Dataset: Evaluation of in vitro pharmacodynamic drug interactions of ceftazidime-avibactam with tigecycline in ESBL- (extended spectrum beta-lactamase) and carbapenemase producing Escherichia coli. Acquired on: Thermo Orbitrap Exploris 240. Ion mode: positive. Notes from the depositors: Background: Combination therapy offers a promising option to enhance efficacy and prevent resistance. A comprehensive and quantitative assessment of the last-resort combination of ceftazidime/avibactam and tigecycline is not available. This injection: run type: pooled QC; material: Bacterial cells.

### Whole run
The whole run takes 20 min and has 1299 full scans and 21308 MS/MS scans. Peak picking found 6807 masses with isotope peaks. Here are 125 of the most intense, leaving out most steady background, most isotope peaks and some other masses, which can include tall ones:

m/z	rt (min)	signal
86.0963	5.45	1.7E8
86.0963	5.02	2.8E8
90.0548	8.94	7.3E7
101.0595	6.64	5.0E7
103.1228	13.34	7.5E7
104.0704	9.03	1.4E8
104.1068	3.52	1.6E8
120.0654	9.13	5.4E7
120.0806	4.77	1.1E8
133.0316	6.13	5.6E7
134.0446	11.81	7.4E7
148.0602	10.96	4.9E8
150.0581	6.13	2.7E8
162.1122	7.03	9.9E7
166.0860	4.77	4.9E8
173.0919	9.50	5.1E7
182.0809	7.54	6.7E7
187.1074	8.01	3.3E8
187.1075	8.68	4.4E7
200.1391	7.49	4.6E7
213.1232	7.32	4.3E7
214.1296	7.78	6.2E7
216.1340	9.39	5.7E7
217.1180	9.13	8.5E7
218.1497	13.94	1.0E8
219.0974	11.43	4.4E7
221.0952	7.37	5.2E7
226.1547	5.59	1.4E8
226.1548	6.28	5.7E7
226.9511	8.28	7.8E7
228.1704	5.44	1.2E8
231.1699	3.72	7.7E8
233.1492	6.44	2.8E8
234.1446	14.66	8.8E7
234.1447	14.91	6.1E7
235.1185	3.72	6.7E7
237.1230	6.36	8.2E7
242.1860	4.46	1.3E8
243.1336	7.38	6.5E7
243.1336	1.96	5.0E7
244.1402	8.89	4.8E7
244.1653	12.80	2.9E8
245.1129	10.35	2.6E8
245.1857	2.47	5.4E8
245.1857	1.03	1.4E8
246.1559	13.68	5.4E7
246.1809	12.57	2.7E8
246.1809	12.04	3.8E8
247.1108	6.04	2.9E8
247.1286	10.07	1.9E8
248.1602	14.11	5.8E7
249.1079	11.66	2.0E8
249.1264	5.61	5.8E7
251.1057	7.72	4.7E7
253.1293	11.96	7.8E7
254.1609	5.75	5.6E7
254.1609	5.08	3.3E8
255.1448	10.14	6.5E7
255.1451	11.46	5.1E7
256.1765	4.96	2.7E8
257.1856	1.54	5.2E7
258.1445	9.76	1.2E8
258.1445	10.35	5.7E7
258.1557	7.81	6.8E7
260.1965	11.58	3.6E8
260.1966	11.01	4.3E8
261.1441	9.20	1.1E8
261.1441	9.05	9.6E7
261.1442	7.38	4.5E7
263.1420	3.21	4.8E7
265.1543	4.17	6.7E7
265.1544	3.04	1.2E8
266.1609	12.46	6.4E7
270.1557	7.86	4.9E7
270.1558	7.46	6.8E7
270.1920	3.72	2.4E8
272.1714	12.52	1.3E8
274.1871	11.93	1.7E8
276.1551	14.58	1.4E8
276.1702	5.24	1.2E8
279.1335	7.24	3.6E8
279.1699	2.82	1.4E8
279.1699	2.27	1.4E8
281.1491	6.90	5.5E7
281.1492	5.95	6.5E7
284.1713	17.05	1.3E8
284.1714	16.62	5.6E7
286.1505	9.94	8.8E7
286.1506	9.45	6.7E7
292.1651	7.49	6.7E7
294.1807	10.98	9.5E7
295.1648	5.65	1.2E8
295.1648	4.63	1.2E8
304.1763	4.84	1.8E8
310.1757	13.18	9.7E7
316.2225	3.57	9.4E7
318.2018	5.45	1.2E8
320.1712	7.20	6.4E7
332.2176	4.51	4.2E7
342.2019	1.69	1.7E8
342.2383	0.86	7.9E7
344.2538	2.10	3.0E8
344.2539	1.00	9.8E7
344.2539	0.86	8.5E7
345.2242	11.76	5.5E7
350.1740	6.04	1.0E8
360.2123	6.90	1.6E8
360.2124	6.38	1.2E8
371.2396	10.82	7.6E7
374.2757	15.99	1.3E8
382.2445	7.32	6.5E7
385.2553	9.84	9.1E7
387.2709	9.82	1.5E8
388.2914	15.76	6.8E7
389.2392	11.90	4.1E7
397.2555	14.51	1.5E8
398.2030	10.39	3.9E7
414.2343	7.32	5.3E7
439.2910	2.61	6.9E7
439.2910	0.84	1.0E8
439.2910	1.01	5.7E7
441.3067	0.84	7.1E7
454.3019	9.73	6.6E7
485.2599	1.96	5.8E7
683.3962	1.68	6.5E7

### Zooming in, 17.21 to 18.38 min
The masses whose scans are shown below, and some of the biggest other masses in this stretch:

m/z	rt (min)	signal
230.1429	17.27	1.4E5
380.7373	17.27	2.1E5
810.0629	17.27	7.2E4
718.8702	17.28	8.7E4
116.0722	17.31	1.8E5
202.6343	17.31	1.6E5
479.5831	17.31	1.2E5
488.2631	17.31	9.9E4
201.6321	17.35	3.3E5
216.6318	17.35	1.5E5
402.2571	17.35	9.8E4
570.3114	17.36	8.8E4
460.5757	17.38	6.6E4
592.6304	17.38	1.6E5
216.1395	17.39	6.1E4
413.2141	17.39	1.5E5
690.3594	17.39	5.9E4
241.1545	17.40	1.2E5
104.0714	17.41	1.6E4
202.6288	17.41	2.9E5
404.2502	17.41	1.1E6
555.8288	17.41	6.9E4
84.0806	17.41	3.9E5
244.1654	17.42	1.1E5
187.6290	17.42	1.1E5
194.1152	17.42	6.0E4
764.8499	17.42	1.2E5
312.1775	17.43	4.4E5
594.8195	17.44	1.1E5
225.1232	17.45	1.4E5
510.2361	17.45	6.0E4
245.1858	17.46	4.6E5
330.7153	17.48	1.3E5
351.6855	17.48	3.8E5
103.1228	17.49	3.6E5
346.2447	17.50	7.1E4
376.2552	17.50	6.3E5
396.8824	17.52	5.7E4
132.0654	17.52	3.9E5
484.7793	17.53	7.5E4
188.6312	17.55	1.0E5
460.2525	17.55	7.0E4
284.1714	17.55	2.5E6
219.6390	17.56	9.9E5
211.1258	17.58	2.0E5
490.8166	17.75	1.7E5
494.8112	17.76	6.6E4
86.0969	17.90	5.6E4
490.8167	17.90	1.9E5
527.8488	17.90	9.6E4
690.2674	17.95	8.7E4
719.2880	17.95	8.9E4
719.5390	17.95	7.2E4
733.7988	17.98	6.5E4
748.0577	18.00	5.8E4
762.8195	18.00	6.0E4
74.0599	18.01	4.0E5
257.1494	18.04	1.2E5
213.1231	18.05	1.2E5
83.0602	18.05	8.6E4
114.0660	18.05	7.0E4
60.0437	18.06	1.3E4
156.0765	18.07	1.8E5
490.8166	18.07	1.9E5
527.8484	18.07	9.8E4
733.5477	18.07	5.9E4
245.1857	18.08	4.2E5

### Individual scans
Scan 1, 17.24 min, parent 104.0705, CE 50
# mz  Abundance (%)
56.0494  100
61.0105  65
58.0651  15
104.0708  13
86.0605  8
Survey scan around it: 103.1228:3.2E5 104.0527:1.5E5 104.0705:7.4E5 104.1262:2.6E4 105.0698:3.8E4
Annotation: Likely formula C4H9NO2 ([M+H]+, ion C4H10NO2+).
Fragment ions: 56.0494 = C3H6N+ (loss of CH4O2); 58.0651 = C3H8N+ (loss of CH2O2); 86.0605 = C4H8NO+ (loss of H2O); 104.0708 = precursor
Structure candidates for C4H9NO2 [M+H]+, most likely first: (3-aminooxetan-3-yl)methanol, NC1(CO)COC1 11%; other 89%

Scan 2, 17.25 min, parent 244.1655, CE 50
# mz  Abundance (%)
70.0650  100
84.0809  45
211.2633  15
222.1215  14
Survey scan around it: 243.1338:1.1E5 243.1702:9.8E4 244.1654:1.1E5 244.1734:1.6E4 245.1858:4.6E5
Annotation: Tentative composition C11H22N3O3+.
Fragment ions: 70.0650 = C4H8N+ (loss of C7H14N2O3); 84.0809 = C5H10N+ (loss of C6H12N2O3)
Structure candidates for C11H21N3O3 [M+H]+, most likely first: prolyllysine, NCCCCC(NC(=O)C1CCCN1)C(=O)O 27%; other 73%

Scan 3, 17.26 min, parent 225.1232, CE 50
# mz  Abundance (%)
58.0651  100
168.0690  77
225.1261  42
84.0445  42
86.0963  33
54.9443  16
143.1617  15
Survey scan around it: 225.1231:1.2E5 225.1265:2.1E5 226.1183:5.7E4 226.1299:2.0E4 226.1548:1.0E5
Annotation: Composition C11H17N2O3+; not identified further. This scan alone may not settle the call. The spectrum may be mixed.
Fragment ions: 58.0651 = C3H8N+ (loss of C8H9NO3); 84.0445 = C4H6NO+ (loss of C7H11NO2); 86.0963 = C5H12N+ (loss of C6H5NO3)

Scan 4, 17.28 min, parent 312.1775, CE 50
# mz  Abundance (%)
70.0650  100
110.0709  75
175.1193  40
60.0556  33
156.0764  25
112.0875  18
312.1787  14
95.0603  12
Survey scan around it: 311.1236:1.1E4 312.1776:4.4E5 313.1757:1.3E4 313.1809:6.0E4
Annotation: Tentatively arginylhistidine, N=C(N)NCCCC(N)C(=O)NC(Cc1cnc[nH]1)C(=O)O or a related isomer (C12H21N7O3, [M+H]+).
Fragment ions: 70.0650 = C4H8N+; 95.0603 = C5H7N2+; 110.0709 = C5H8N3+; 112.0875 = C5H10N3+; 156.0764 = C6H10N3O2+ (loss of C6H12N4O); 175.1193 = C6H15N4O2+ (loss of C6H7N3O); 312.1787 = precursor
Structure candidates for C12H21N7O3 [M+H]+, most likely first: arginylhistidine, N=C(N)NCCCC(N)C(=O)NC(Cc1cnc[nH]1)C(=O)O 32%; histidylarginine, NC(N)=NCCCC(NC(=O)C(N)Cc1cnc[nH]1)C(=O)O 5%; other 63%

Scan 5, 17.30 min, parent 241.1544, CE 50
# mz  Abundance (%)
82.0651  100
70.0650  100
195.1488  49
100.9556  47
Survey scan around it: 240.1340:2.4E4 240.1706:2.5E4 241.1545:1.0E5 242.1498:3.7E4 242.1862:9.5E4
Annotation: Likely formula C12H20N2O3 ([M+H]+, ion C12H21N2O3+).
Fragment ions: 70.0650 = C4H8N+ (loss of C8H13NO3); 82.0651 = C5H8N+ (loss of C7H13NO3); 195.1488 = C11H19N2O+ (loss of CH2O2)

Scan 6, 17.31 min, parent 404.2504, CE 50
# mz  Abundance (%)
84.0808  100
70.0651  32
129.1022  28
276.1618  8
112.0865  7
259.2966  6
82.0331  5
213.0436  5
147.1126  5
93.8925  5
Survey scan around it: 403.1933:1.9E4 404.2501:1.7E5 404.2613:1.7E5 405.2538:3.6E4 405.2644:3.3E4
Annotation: Tentatively lysylglutamyllysine, NCCCCC(N)C(=O)NC(CCC(=O)O)C(=O)NC(CCCCN)C(=O)O or a related isomer (C17H33N5O6, [M+H]+). Class: Polypeptides. The spectrum may be mixed.
Fragment ions: 70.0651 = C4H8N+; 84.0808 = C5H10N+; 112.0865 = C5H10N3+; 129.1022 = C6H13N2O+; 147.1126 = C6H15N2O2+

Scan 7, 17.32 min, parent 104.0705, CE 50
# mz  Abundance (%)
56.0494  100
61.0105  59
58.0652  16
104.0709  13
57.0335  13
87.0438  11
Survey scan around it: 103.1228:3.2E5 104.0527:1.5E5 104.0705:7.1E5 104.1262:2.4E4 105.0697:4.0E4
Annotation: Likely formula C4H9NO2 ([M+H]+, ion C4H10NO2+).
Fragment ions: 56.0494 = C3H6N+ (loss of CH4O2); 57.0335 = C3H5O+ (loss of CH5NO); 58.0652 = C3H8N+ (loss of CH2O2); 87.0438 = C4H7O2+ (loss of NH3); 104.0709 = precursor
Structure candidates for C4H9NO2 [M+H]+, most likely first: (3-aminooxetan-3-yl)methanol, NC1(CO)COC1 11%; other 89%

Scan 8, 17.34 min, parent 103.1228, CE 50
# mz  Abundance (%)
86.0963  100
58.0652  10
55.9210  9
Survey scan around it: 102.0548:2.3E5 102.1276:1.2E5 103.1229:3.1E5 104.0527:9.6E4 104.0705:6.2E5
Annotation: Likely formula C5H14N2 ([M+H]+, ion C5H15N2+). Class: Organonitrogen compounds.
Fragment ions: 58.0652 = C3H8N+ (loss of C2H7N); 86.0963 = C5H12N+ (loss of NH3)

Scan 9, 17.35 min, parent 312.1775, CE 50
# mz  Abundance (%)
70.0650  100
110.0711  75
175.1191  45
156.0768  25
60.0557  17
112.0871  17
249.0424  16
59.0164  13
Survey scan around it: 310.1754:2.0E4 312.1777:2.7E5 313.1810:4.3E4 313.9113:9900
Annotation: Tentatively arginylhistidine, N=C(N)NCCCC(N)C(=O)NC(Cc1cnc[nH]1)C(=O)O or a related isomer (C12H21N7O3, [M+H]+). Class: Carboxylic acids and derivatives.
Fragment ions: 70.0650 = C4H8N+; 110.0711 = C5H8N3+; 112.0871 = C5H10N3+; 156.0768 = C6H10N3O2+ (loss of C6H12N4O); 175.1191 = C6H15N4O2+ (loss of C6H7N3O)
Structure candidates for C12H21N7O3 [M+H]+, most likely first: arginylhistidine, N=C(N)NCCCC(N)C(=O)NC(Cc1cnc[nH]1)C(=O)O 32%; histidylarginine, NC(N)=NCCCC(NC(=O)C(N)Cc1cnc[nH]1)C(=O)O 5%; other 63%

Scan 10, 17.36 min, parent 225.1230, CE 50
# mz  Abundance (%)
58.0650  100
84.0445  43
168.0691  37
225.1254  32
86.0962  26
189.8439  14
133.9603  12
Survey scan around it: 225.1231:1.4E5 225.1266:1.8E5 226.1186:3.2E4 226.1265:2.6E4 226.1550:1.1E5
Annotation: Composition C11H17N2O3+; not identified further. This scan alone may not settle the call. The spectrum may be mixed.
Fragment ions: 58.0650 = C3H8N+ (loss of C8H9NO3); 84.0445 = C4H6NO+ (loss of C7H11NO2); 86.0962 = C5H12N+ (loss of C6H5NO3); 225.1254 = precursor

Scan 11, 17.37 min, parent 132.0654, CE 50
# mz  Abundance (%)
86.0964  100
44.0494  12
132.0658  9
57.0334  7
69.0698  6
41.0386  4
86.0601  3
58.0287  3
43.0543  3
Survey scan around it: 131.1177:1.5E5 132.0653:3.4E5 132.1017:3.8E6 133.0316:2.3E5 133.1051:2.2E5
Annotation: Composition C5H10NO3+; not identified further. Much of the strong signal is not assigned to this ion. The spectrum may be mixed.

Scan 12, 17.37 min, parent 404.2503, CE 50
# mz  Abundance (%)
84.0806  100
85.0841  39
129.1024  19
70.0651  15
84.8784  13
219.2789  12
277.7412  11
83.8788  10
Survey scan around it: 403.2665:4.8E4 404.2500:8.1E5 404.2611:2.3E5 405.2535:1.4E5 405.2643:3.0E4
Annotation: Tentatively lysylglutamyllysine, NCCCCC(N)C(=O)NC(CCC(=O)O)C(=O)NC(CCCCN)C(=O)O or a related isomer (C17H33N5O6, [M+H]+). This scan alone may not settle the call.
Fragment ions: 70.0651 = C4H8N+; 84.0806 = C5H10N+; 129.1024 = C6H13N2O+

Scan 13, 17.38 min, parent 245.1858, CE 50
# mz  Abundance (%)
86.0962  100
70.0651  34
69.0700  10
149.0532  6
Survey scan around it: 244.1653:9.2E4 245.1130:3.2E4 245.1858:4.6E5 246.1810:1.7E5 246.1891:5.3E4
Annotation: Tentatively H-Leu-Ile-OH, CCC(C)C(NC(=O)C(N)CC(C)C)C(=O)O or a related isomer (C12H24N2O3, [M+H]+).
Fragment ions: 69.0700 = C5H9+ (loss of C7H16N2O3); 70.0651 = C4H8N+ (loss of C8H17NO3); 86.0962 = C5H12N+ (loss of C7H13NO3)

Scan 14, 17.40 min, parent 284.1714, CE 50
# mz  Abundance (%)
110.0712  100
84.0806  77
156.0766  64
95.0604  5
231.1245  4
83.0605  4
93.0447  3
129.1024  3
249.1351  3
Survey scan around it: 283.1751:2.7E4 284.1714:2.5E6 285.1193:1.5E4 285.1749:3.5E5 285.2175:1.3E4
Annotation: Likely lysylhistidine, NCCCCC(N)C(=O)NC(Cc1cnc[nH]1)C(=O)O or a close isomer (C12H21N5O3, [M+H]+).
Fragment ions: 83.0605 = C4H7N2+; 84.0806 = C5H10N+; 95.0604 = C5H7N2+ (loss of C7H15N3O3); 110.0712 = C5H8N3+ (loss of C7H14N2O3); 156.0766 = C6H10N3O2+ (loss of C6H12N2O); 231.1245 = C12H15N4O+ (loss of 2 H2O + NH3)

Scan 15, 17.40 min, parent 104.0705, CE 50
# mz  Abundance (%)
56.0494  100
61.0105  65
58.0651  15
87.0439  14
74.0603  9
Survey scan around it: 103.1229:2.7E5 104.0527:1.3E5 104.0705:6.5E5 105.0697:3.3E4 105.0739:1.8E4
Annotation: Likely formula C4H9NO2 ([M+H]+, ion C4H10NO2+).
Fragment ions: 56.0494 = C3H6N+ (loss of CH4O2); 58.0651 = C3H8N+ (loss of CH2O2); 74.0603 = C3H8NO+ (loss of CH2O); 87.0439 = C4H7O2+ (loss of NH3)
Structure candidates for C4H9NO2 [M+H]+, most likely first: (3-aminooxetan-3-yl)methanol, NC1(CO)COC1 11%; other 89%

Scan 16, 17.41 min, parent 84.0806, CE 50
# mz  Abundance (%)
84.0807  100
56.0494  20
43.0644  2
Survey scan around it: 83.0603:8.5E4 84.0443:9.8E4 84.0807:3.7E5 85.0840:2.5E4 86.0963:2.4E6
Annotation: Likely formula C5H9N ([M+H]+, ion C5H10N+). This scan alone may not settle the call.
Fragment ions: 56.0494 = C3H6N+ (loss of C2H4); 84.0807 = precursor
Structure candidates, most likely first: Pentanenitrile, CCCCC#N as [M+H]+ 17%; Prolinol, OCC1CCCN1 as [M+H-H2O]+ 3%; other 80%

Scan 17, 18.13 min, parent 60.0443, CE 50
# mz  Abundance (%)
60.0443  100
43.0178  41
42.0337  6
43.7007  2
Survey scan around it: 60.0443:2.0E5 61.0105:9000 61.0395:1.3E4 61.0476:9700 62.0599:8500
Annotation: Likely Acetamide, CC(N)=O (C2H5NO, [M+H]+).
Fragment ions: 42.0337 = C2H4N+ (loss of H2O); 43.0178 = C2H3O+ (loss of NH3); 60.0443 = precursor
Structure candidates for C2H5NO [M+H]+, most likely first: Acetamide, CC(N)=O 81%; other 19%

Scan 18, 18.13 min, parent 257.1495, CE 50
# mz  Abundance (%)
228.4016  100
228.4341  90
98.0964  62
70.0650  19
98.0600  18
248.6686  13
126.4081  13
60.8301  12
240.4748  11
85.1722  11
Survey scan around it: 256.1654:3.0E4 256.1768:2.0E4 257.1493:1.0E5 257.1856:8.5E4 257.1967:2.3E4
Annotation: Likely formula C12H20N2O4 ([M+H]+, ion C12H21N2O4+). Much of the strong signal is not assigned to this ion. The spectrum may be mixed.

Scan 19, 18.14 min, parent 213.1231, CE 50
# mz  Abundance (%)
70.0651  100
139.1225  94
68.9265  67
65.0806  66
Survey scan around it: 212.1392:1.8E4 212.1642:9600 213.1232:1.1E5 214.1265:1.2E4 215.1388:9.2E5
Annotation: Tentative composition C10H17N2O3+.
Fragment ions: 70.0651 = C4H8N+ (loss of C6H9NO3); 139.1225 = C8H15N2+ (loss of C2H2O3)
Structure candidates for C10H16N2O3 [M+H]+, most likely first: Pro-Pro, O=C(O)C1CCCN1C(=O)C1CCCN1 5%; prop-2-enyl (2S)-1-(2-aminoacetyl)pyrrolidine-2-carboxylate, C=CCOC(=O)C1CCCN1C(=O)CN 3%; O=C1NC(CCCO)C(=O)N2CCCC12 (in silico) 3%; other 89%

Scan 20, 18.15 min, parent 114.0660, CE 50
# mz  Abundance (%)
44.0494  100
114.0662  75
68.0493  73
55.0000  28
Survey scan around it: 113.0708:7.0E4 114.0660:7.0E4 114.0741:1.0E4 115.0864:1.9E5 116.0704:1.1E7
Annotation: Likely formula C4H7N3O ([M+H]+, ion C4H8N3O+). The spectrum may be mixed.

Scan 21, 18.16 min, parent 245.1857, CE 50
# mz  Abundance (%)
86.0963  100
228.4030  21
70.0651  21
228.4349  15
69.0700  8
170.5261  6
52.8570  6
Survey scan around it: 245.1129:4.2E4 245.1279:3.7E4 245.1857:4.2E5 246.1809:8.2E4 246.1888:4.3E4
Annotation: Tentatively H-Leu-Ile-OH, CCC(C)C(NC(=O)C(N)CC(C)C)C(=O)O or a related isomer (C12H24N2O3, [M+H]+).
Fragment ions: 69.0700 = C5H9+ (loss of C7H16N2O3); 70.0651 = C4H8N+ (loss of C8H17NO3); 86.0963 = C5H12N+ (loss of C7H13NO3)

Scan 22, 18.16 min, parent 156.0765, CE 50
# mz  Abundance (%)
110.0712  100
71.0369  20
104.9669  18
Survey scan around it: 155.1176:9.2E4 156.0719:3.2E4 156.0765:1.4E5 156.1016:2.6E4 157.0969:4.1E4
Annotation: Likely formula C6H9N3O2 ([M+H]+, ion C6H10N3O2+).
Fragment ions: 110.0712 = C5H8N3+ (loss of CH2O2)
Structure candidates for C6H9N3O2 [M+H]+, most likely first: histidine, NC(Cc1c[nH]cn1)C(=O)O 37%; other 63%

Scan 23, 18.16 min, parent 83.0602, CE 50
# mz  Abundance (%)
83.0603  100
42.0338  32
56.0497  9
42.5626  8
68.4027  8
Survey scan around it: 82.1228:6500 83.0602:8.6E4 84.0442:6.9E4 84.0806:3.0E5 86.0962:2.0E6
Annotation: Composition C4H7N2+; not identified further.
Fragment ions: 42.0338 = C2H4N+ (loss of C2H3N); 56.0497 = C3H6N+ (loss of HCN); 83.0603 = precursor

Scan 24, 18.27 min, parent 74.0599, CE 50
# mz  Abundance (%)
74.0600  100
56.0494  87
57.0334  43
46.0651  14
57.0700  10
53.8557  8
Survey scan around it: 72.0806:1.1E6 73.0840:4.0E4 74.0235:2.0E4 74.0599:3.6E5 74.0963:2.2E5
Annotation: Likely formula C3H7NO ([M+H]+, ion C3H8NO+).
Fragment ions: 46.0651 = C2H8N+ (loss of CO); 56.0494 = C3H6N+ (loss of H2O); 57.0334 = C3H5O+ (loss of NH3); 74.0600 = precursor
Structure candidates for C3H7NO [M+H]+, most likely first: Aminoacetone, CC(=O)CN 39%; Propanamide, CCC(N)=O 9%; 2-aminoprop-2-en-1-ol, C=C(N)CO 3%; other 49%

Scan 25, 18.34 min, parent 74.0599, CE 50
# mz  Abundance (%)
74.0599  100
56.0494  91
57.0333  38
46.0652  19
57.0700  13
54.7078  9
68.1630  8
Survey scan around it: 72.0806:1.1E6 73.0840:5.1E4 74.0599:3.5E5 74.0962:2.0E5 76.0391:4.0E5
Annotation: Likely formula C3H7NO ([M+H]+, ion C3H8NO+).
Fragment ions: 46.0652 = C2H8N+ (loss of CO); 56.0494 = C3H6N+ (loss of H2O); 57.0333 = C3H5O+ (loss of NH3); 74.0599 = precursor
Structure candidates for C3H7NO [M+H]+, most likely first: Aminoacetone, CC(=O)CN 39%; Propanamide, CCC(N)=O 9%; 2-aminoprop-2-en-1-ol, C=C(N)CO 3%; other 49%

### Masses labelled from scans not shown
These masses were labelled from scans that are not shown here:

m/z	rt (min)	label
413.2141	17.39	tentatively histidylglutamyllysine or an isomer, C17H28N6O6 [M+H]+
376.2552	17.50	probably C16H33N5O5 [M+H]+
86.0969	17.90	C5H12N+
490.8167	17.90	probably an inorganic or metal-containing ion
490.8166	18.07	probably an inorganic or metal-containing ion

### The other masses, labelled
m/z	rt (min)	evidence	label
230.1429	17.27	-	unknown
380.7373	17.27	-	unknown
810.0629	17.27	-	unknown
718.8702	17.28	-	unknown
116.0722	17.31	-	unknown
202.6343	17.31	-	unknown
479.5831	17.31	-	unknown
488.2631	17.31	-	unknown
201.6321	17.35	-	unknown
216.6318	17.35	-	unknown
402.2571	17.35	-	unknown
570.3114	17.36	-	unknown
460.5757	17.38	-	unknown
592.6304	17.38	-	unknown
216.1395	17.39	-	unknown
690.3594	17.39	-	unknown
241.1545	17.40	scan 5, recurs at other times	probably C12H20N2O3 [M+H]+ (perhaps background, or a peak's tail)
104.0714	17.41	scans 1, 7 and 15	probably C4H9NO2 [M+H]+
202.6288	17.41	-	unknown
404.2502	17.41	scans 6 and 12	tentatively lysylglutamyllysine or an isomer, C17H33N5O6 [M+H]+ (the spectrum may be mixed)
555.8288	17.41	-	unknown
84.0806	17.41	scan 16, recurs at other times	probably C5H9N [M+H]+ (perhaps background, or a peak's tail)
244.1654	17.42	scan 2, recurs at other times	tentatively C11H22N3O3+ (perhaps background, or a peak's tail)
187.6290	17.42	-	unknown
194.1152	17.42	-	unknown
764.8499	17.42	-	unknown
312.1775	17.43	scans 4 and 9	tentatively arginylhistidine or an isomer, C12H21N7O3 [M+H]+
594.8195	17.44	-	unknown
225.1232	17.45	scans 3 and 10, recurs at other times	probably C11H17N2O3+ (the spectrum may be mixed) (perhaps background, or a peak's tail)
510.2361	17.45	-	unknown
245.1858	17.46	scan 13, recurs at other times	tentatively H-Leu-Ile-OH or an isomer, C12H24N2O3 [M+H]+ (perhaps background, or a peak's tail)
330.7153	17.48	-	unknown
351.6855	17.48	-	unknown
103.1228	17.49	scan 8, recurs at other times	probably C5H14N2 [M+H]+ (perhaps background, or a peak's tail)
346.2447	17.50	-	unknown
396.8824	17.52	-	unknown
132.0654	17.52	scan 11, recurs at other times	probably C5H10NO3+ (the spectrum may be mixed) (perhaps background, or a peak's tail)
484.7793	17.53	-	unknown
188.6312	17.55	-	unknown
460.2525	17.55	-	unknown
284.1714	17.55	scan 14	likely lysylhistidine or an isomer, C12H21N5O3 [M+H]+
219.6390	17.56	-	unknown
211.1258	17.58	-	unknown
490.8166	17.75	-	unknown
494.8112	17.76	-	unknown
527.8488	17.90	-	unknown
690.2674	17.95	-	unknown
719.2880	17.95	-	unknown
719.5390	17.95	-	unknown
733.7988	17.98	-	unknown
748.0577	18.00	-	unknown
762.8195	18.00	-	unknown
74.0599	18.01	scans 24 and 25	probably C3H7NO [M+H]+
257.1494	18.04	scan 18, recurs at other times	probably C12H20N2O4 [M+H]+ (the spectrum may be mixed) (perhaps background, or a peak's tail)
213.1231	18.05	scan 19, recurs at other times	tentatively C10H17N2O3+ (perhaps background, or a peak's tail)
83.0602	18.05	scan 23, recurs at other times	C4H7N2+ (perhaps background, or a peak's tail)
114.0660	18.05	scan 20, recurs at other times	probably C4H7N3O [M+H]+ (the spectrum may be mixed) (perhaps background, or a peak's tail)
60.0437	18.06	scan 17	likely Acetamide, C2H5NO [M+H]+
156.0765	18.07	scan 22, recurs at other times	probably C6H9N3O2 [M+H]+ (perhaps background, or a peak's tail)
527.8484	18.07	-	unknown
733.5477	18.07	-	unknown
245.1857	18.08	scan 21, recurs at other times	tentatively H-Leu-Ile-OH or an isomer, C12H24N2O3 [M+H]+ (perhaps background, or a peak's tail)